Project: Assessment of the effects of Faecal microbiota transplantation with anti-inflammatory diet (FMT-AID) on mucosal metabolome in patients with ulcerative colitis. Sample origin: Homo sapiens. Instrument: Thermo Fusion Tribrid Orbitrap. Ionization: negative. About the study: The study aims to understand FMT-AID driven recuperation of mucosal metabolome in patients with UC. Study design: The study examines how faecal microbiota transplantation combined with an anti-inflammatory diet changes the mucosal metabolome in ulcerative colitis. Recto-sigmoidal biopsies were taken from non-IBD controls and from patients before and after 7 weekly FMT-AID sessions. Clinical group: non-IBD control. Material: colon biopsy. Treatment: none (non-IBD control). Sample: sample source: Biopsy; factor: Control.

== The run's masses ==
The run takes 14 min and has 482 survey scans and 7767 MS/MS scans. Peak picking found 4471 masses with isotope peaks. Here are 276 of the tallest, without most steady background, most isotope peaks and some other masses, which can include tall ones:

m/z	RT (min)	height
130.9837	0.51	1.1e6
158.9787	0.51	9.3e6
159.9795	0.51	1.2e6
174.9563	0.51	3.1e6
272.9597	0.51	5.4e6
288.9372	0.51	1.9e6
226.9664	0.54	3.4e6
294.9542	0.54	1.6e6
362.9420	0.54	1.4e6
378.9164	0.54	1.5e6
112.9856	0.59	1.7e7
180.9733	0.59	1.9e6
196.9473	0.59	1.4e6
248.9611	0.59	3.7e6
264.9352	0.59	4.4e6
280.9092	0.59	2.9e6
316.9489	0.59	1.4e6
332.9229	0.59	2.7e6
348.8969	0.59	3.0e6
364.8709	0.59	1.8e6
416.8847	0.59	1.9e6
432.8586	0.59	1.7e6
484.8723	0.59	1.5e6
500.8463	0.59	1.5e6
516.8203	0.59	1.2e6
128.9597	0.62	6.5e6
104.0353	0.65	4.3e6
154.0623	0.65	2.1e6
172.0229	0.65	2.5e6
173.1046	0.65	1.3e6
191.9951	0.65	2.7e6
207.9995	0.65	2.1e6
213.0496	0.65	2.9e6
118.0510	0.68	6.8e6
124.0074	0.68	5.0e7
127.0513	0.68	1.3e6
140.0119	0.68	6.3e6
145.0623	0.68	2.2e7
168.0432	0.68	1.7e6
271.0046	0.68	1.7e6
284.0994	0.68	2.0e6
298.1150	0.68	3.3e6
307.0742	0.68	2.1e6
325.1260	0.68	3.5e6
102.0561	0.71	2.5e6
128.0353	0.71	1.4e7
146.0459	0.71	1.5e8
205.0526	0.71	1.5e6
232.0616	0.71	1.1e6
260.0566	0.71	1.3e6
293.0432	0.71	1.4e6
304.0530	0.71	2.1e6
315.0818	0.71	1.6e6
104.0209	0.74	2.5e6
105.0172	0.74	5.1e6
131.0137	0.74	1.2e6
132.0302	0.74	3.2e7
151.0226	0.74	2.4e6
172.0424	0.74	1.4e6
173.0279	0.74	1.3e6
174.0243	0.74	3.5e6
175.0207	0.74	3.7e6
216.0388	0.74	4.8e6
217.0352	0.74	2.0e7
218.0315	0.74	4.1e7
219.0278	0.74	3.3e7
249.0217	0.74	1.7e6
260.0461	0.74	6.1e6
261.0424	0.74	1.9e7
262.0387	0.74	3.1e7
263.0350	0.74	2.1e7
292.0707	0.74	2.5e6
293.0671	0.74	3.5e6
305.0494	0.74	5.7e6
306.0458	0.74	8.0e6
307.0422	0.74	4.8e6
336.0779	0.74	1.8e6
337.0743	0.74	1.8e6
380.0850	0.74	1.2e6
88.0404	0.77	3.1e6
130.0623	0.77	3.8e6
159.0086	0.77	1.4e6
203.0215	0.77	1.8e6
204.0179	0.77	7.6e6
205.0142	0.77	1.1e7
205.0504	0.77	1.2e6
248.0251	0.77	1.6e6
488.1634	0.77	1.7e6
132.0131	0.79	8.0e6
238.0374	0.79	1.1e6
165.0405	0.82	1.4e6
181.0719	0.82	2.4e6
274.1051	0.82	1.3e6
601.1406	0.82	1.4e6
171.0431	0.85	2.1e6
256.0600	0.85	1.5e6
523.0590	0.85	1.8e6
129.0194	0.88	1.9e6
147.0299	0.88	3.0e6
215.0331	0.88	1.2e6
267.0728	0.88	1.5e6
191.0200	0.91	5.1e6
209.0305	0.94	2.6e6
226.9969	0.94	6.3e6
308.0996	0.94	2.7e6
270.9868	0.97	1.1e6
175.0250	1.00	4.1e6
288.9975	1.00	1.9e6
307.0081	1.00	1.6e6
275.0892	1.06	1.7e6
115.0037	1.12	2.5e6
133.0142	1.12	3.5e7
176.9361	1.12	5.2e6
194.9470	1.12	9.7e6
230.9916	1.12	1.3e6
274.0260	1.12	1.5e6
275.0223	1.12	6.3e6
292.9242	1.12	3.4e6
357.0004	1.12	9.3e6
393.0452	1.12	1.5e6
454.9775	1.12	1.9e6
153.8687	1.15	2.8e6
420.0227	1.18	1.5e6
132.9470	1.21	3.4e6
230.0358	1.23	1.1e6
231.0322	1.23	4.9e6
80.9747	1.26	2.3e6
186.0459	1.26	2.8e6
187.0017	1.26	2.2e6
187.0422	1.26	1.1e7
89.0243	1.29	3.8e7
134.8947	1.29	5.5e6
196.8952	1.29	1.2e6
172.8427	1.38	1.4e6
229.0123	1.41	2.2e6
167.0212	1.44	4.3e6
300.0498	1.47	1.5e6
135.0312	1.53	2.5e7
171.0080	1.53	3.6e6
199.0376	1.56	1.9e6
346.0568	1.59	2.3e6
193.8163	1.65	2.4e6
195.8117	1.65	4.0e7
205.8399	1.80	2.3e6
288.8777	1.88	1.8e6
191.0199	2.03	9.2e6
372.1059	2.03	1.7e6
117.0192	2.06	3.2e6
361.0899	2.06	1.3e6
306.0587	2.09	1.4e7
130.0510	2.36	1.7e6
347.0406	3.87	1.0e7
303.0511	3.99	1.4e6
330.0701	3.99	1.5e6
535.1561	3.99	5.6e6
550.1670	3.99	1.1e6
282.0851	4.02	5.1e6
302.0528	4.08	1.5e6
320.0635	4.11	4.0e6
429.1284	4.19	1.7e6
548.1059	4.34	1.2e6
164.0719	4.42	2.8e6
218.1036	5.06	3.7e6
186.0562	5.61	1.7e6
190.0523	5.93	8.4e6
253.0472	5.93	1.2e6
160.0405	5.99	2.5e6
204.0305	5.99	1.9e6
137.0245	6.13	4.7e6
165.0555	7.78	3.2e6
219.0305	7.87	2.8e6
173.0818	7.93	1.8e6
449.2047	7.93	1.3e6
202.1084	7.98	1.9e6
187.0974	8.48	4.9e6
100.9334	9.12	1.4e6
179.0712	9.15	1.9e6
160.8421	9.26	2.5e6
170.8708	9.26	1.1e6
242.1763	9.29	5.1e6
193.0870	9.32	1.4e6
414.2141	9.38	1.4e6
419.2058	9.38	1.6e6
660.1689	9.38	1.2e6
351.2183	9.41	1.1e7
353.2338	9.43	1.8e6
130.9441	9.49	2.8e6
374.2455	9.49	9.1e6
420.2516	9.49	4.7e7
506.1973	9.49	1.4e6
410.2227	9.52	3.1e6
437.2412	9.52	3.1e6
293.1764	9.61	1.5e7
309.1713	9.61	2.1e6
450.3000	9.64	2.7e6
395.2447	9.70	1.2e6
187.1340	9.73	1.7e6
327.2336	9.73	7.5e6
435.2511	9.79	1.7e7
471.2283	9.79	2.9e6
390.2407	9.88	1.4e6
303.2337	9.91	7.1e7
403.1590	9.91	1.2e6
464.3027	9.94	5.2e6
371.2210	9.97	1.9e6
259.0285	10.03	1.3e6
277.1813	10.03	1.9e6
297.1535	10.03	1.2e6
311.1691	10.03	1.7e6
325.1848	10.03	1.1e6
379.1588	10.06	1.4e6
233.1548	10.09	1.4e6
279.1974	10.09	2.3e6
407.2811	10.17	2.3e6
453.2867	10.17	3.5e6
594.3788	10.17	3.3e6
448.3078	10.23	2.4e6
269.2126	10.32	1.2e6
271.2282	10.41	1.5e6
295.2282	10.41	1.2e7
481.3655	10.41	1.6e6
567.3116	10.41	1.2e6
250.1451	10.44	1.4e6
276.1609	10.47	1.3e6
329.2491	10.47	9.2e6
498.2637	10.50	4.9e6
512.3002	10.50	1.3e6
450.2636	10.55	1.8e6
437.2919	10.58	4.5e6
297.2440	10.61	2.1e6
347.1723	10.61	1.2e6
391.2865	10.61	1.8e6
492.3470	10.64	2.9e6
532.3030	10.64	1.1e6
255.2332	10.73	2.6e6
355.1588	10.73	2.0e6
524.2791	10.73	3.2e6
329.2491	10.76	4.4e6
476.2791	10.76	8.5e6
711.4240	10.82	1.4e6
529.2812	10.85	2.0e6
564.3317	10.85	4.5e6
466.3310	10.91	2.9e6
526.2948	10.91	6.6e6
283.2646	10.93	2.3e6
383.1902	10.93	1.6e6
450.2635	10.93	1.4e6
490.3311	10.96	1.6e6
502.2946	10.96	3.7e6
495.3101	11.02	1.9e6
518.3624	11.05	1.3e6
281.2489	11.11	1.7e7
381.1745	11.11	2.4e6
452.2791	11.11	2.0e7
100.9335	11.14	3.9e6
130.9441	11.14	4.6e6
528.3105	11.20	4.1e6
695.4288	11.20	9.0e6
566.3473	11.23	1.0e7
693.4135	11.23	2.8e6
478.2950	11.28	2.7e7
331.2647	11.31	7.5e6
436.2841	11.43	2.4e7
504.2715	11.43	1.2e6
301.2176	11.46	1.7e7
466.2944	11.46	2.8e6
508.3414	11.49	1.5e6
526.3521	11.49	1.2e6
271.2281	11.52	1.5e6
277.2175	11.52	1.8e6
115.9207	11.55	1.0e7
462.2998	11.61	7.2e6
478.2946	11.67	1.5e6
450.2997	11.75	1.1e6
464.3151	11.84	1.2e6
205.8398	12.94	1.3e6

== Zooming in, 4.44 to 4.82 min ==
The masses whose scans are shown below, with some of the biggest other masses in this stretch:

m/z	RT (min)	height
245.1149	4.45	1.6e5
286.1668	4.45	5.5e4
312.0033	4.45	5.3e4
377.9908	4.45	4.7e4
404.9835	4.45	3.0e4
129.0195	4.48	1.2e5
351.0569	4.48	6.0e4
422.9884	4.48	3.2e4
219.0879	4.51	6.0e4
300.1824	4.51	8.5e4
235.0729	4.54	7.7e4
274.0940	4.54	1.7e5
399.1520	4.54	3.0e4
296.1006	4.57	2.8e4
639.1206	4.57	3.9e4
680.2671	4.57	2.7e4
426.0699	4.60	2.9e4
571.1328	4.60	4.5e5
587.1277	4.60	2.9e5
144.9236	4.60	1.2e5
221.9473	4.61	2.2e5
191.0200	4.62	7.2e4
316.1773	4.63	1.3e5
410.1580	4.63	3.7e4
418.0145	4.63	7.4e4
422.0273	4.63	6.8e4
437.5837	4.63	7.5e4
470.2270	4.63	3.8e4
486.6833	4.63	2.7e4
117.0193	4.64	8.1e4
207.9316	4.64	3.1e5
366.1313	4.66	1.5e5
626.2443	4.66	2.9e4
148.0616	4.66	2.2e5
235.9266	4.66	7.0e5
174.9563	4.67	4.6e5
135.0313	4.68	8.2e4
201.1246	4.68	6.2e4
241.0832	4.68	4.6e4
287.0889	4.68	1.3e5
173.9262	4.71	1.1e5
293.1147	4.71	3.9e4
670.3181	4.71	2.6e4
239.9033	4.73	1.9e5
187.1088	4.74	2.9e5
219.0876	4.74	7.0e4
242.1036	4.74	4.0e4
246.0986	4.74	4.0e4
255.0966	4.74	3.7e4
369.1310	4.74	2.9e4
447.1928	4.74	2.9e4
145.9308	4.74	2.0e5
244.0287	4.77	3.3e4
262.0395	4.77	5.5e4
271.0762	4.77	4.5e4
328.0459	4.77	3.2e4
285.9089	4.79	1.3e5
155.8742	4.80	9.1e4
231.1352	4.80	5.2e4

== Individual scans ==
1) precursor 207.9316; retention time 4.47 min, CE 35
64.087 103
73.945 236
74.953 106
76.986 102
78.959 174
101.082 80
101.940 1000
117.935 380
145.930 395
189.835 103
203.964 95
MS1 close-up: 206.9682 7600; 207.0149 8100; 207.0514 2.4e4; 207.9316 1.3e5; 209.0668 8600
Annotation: Reads as inorganic or metal-containing ion.

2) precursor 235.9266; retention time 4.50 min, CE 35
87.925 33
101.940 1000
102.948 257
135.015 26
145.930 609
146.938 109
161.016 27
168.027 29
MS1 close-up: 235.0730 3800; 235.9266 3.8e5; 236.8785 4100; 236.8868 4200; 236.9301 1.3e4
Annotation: Reads as inorganic or metal-containing ion.

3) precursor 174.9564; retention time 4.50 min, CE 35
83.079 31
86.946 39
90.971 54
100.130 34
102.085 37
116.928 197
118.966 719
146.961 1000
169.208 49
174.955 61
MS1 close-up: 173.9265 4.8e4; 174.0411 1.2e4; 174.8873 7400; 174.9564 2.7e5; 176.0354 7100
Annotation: Likely calcium adduct ion: CaC3H3O6-.

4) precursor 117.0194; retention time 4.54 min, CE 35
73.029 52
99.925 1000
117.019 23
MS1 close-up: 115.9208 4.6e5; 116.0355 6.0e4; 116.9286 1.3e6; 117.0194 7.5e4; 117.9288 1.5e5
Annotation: Composition C4H5O4-; not identified further. The spectrum may be mixed.

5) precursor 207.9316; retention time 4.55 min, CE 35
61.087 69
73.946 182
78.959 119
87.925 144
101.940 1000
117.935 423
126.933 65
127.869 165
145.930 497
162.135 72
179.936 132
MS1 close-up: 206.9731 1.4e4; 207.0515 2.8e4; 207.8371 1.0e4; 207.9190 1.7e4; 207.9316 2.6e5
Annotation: Reads as inorganic or metal-containing ion.

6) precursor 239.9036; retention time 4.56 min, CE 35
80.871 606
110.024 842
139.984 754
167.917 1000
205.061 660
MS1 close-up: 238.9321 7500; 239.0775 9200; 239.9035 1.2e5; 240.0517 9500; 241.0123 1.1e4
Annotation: Tentative composition C6HCl3NO3-. A better scan would help confirm this. Much of the strong signal is not assigned to this ion.

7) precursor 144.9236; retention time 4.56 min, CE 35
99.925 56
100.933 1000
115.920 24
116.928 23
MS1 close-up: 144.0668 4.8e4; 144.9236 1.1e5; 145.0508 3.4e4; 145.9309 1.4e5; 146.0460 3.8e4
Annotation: Reads as inorganic or metal-containing ion.

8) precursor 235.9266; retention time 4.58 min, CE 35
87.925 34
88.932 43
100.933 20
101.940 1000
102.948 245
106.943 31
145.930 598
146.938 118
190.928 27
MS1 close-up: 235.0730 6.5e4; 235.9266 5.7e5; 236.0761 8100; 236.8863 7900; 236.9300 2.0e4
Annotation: Reads as inorganic or metal-containing ion.

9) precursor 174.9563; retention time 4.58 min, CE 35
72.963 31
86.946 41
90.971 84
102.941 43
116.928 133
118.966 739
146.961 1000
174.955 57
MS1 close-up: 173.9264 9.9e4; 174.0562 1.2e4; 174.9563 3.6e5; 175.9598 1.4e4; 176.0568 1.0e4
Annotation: Likely calcium adduct ion: CaC3H3O6-.

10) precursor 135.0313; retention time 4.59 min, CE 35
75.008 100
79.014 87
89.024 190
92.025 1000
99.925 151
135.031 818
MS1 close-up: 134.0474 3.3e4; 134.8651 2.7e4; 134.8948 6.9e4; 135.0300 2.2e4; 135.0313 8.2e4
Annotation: Mass differences fit HNCO to 92.025. Composition C5H3N4O-; not identified further. A better scan would help confirm this. The spectrum may be mixed.

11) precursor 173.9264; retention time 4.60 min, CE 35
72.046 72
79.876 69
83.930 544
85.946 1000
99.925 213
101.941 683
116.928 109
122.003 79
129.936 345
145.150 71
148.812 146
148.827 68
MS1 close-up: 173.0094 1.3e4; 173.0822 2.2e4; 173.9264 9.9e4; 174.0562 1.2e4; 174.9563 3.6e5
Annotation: Reads as inorganic or metal-containing ion.

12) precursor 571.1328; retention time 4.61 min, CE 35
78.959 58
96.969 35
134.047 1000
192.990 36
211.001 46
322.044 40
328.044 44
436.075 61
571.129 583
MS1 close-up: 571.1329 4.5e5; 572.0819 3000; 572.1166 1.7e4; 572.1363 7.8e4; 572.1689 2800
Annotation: Tentatively Nc1ccn(C2OC(COP(=O)(O)OC3C(CO)OC(n4cnc5c(N)ncnc54)C3O)C(O)C2O)c(=O)n1 or a related isomer (C19H25N8O11P, [M-H]-). Class: Pyrimidine nucleotides.
Chance of each structure for C19H25N8O11P [M-H]-: Nc1ccn(C2OC(COP(=O)(O)OC3C(CO)OC(n4cnc5c(N)ncnc54)C3O)C(O)C2O)c(=O)n1 28%; CpA, Nc1ccn(C2OC(CO)C(OP(=O)(O)OCC3OC(n4cnc5c(N)ncnc54)C(O)C3O)C2O)c(=O)n1 20%; Nc1ccn(C2OC(CO)C(O)C2OP(=O)(O)OCC2OC(n3cnc4c(N)ncnc43)C(O)C2O)c(=O)n1 13%; Nc1ccn(C2OC(COP(=O)(O)OC3C(O)C(CO)OC3n3cnc4c(N)ncnc43)C(O)C2O)c(=O)n1 7%; something else 32%

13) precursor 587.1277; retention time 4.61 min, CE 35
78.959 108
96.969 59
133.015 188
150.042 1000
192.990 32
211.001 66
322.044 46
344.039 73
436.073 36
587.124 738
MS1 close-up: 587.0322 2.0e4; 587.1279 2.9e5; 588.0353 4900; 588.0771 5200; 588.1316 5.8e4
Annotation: Tentatively Nc1ccn(C2OC(COP(=O)(O)OC3C(CO)OC(n4cnc5c(=O)[nH]c(N)nc54)C3O)C(O)C2O)c(=O)n1 or a related isomer (C19H25N8O12P, [M-H]-).
Chance of each structure for C19H25N8O12P [M-H]-: Nc1ccn(C2OC(COP(=O)(O)OC3C(CO)OC(n4cnc5c(=O)[nH]c(N)nc54)C3O)C(O)C2O)c(=O)n1 42%; Nc1ccn(C2OC(CO)C(OP(=O)(O)OCC3OC(n4cnc5c(=O)[nH]c(N)nc54)C(O)C3O)C2O)c(=O)n1 24%; N=c1ccn(C2OC(CO)C(O)C2OP(=O)(O)OCC2OC(n3cnc4c(O)nc(=N)[nH]c43)C(O)C2O)c(O)n1 8%; Nc1ccn(C2OC(COP(=O)(O)OC3C(O)C(CO)OC3n3cnc4c(=O)[nH]c(N)nc43)C(O)C2O)c(=O)n1 4%; Nc1ccn(C2OC(COP(=O)(O)OCC3OC(n4cnc5c(=O)[nH]c(N)nc54)C(O)C3O)C(O)C2O)c(=O)n1 4%; something else 18%

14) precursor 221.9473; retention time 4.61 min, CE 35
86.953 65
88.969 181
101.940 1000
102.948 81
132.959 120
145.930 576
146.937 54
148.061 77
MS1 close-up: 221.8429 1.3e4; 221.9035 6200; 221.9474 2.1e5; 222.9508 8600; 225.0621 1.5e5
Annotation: Reads as inorganic or metal-containing ion.

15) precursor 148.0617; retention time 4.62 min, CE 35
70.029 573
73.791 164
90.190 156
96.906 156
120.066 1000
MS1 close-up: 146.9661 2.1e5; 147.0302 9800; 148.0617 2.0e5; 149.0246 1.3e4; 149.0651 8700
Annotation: Mass differences fit CO to 120.066. Composition C5H10NO4-; not identified further.

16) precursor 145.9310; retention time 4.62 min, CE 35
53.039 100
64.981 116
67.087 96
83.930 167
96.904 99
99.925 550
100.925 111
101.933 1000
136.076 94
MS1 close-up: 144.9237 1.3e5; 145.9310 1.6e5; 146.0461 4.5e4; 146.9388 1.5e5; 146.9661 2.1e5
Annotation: Reads as inorganic or metal-containing ion.

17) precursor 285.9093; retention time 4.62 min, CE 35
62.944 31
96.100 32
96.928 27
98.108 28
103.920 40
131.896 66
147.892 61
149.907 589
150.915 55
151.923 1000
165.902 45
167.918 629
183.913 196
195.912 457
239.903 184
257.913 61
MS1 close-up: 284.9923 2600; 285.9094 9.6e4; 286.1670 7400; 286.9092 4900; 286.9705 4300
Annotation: Reads as inorganic or metal-containing ion.

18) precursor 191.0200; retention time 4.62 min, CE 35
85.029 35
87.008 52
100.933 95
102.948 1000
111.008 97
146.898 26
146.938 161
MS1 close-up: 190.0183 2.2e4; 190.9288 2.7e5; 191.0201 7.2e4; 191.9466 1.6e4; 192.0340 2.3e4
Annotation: Composition C6H7O7-; not identified further. Much of the strong signal is not assigned to this ion. The spectrum may be mixed.

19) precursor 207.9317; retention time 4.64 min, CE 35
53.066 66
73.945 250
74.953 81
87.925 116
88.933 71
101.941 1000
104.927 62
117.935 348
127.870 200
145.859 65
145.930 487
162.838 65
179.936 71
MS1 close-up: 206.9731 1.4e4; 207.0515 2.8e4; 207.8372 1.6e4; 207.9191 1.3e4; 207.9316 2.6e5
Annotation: Reads as inorganic or metal-containing ion.

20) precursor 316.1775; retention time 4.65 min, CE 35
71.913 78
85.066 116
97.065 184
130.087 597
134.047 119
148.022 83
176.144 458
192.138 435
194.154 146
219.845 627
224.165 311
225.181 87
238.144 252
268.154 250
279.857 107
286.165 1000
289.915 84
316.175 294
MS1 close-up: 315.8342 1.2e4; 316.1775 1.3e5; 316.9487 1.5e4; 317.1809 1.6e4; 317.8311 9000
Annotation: Mass differences fit CH2O to 286.165. Tentative composition C15H26NO6-.

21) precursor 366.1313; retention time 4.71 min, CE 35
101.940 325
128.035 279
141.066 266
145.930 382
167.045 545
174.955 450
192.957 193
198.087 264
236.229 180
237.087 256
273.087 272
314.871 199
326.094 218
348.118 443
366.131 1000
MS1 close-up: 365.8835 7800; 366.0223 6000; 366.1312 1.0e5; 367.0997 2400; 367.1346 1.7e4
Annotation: Mass differences fit H2O to 348.118, C5H7NO3 to 237.087. Tentative composition C16H20N3O7-.
Chance of each structure for C16H21N3O7 [M-H]-: Gly-Glu-Tyr, NCC(=O)NC(CCC(=O)O)C(=O)NC(Cc1ccc(O)cc1)C(=O)O 8%; NC(CCC(=O)NCC(=O)NC(Cc1ccc(O)cc1)C(=O)O)C(=O)O (in silico) 4%; NC(CCC(=O)NC(Cc1ccc(O)cc1)C(=O)NCC(=O)O)C(=O)O (in silico) 3%; something else 85%

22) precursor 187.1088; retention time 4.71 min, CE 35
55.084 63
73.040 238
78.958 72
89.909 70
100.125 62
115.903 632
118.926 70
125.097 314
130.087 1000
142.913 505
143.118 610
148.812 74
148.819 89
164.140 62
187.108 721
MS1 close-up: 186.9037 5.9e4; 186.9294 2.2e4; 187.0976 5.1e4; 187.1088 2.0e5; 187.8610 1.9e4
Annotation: Ion C8H15N2O3-, likely [M-H]- of C8H16N2O3; structure open. Class: Carboxylic acids and derivatives.
Chance of each structure for C8H16N2O3 [M-H]-: Gly-Leu, CC(C)CC(NC(=O)CN)C(=O)O 38%; Gly-Ile, CCC(C)C(NC(=O)CN)C(=O)O 6%; something else 56%

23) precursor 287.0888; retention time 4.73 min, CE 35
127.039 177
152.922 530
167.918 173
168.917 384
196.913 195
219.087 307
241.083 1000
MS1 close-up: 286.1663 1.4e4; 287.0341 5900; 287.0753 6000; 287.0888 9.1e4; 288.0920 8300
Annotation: Composition C11H15N2O7-; not identified further.

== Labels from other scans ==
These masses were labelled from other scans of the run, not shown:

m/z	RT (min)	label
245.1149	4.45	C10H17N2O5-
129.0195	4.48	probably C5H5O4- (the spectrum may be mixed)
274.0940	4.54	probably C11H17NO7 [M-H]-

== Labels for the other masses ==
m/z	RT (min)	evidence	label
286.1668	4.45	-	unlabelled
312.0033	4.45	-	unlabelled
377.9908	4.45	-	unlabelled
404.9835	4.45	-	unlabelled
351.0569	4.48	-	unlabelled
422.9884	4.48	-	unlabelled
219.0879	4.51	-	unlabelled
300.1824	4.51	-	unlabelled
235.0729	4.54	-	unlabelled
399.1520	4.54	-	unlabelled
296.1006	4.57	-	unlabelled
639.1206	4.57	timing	probably [M-H+HCOONa]- of the molecule that gives 571.1328 (C19H25N8O11P)
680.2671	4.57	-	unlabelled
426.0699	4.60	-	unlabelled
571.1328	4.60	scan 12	tentatively Nc1ccn(C2OC(COP(=O)(O)OC3C(CO)OC(n4cnc5c(N)ncnc54)C3O)C(O)C2O)c(=O)n1 or an isomer, C19H25N8O11P [M-H]-
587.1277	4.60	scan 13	tentatively Nc1ccn(C2OC(COP(=O)(O)OC3C(CO)OC(n4cnc5c(=O)[nH]c(N)nc54)C3O)C(O)C2O)c(=O)n1 or an isomer, C19H25N8O12P [M-H]-
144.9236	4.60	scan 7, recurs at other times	probably an inorganic or metal-containing ion (perhaps background, or a peak's tail)
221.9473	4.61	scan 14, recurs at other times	probably an inorganic or metal-containing ion (perhaps background, or a peak's tail)
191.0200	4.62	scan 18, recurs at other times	probably C6H7O7- (the spectrum may be mixed) (perhaps background, or a peak's tail)
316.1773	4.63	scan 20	tentatively C15H26NO6-
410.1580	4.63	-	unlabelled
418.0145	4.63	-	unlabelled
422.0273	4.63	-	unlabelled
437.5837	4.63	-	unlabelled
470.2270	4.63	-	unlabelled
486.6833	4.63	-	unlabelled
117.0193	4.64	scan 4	probably C4H5O4- (the spectrum may be mixed)
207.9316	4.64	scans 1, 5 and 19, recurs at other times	probably an inorganic or metal-containing ion (perhaps background, or a peak's tail)
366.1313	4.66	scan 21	tentatively C16H20N3O7-
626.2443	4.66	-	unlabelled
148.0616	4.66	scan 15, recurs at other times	C5H10NO4- (perhaps background, or a peak's tail)
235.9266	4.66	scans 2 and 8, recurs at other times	probably an inorganic or metal-containing ion (perhaps background, or a peak's tail)
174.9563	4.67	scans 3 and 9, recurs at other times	probably a calcium adduct ion (perhaps background, or a peak's tail)
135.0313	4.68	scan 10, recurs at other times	probably C5H3N4O- (the spectrum may be mixed) (perhaps background, or a peak's tail)
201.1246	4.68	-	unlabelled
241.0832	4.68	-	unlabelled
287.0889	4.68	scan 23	probably C11H15N2O7-
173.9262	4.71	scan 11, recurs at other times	probably an inorganic or metal-containing ion (perhaps background, or a peak's tail)
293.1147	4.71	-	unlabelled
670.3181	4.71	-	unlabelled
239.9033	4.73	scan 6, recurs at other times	tentatively C6HCl3NO3- (the spectrum may be mixed) (perhaps background, or a peak's tail)
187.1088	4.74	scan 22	probably C8H16N2O3 [M-H]-
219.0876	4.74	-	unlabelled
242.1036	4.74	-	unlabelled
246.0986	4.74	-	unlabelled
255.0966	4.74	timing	probably [M-H+HCOONa]- of the molecule that gives 187.1088 (C8H16N2O3)
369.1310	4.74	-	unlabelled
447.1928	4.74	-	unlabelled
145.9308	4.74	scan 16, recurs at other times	probably an inorganic or metal-containing ion (perhaps background, or a peak's tail)
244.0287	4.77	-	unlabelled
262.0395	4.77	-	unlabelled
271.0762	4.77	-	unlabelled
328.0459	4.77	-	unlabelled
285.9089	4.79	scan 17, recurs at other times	probably an inorganic or metal-containing ion (perhaps background, or a peak's tail)
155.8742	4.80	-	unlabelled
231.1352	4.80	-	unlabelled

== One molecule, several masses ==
- At 4.60 min, 2 masses probably come from one molecule, tentatively Nc1ccn(C2OC(COP(=O)(O)OC3C(CO)OC(n4cnc5c(N)ncnc54)C3O)C(O)C2O)c(=O)n1 or an isomer (C19H25N8O11P): 571.1328 [M-H]- and 639.1206 [M-H+HCOONa]-.
- At 4.74 min, 2 masses probably come from one molecule, C8H16N2O3: 187.1088 [M-H]- and 255.0966 [M-H+HCOONa]-.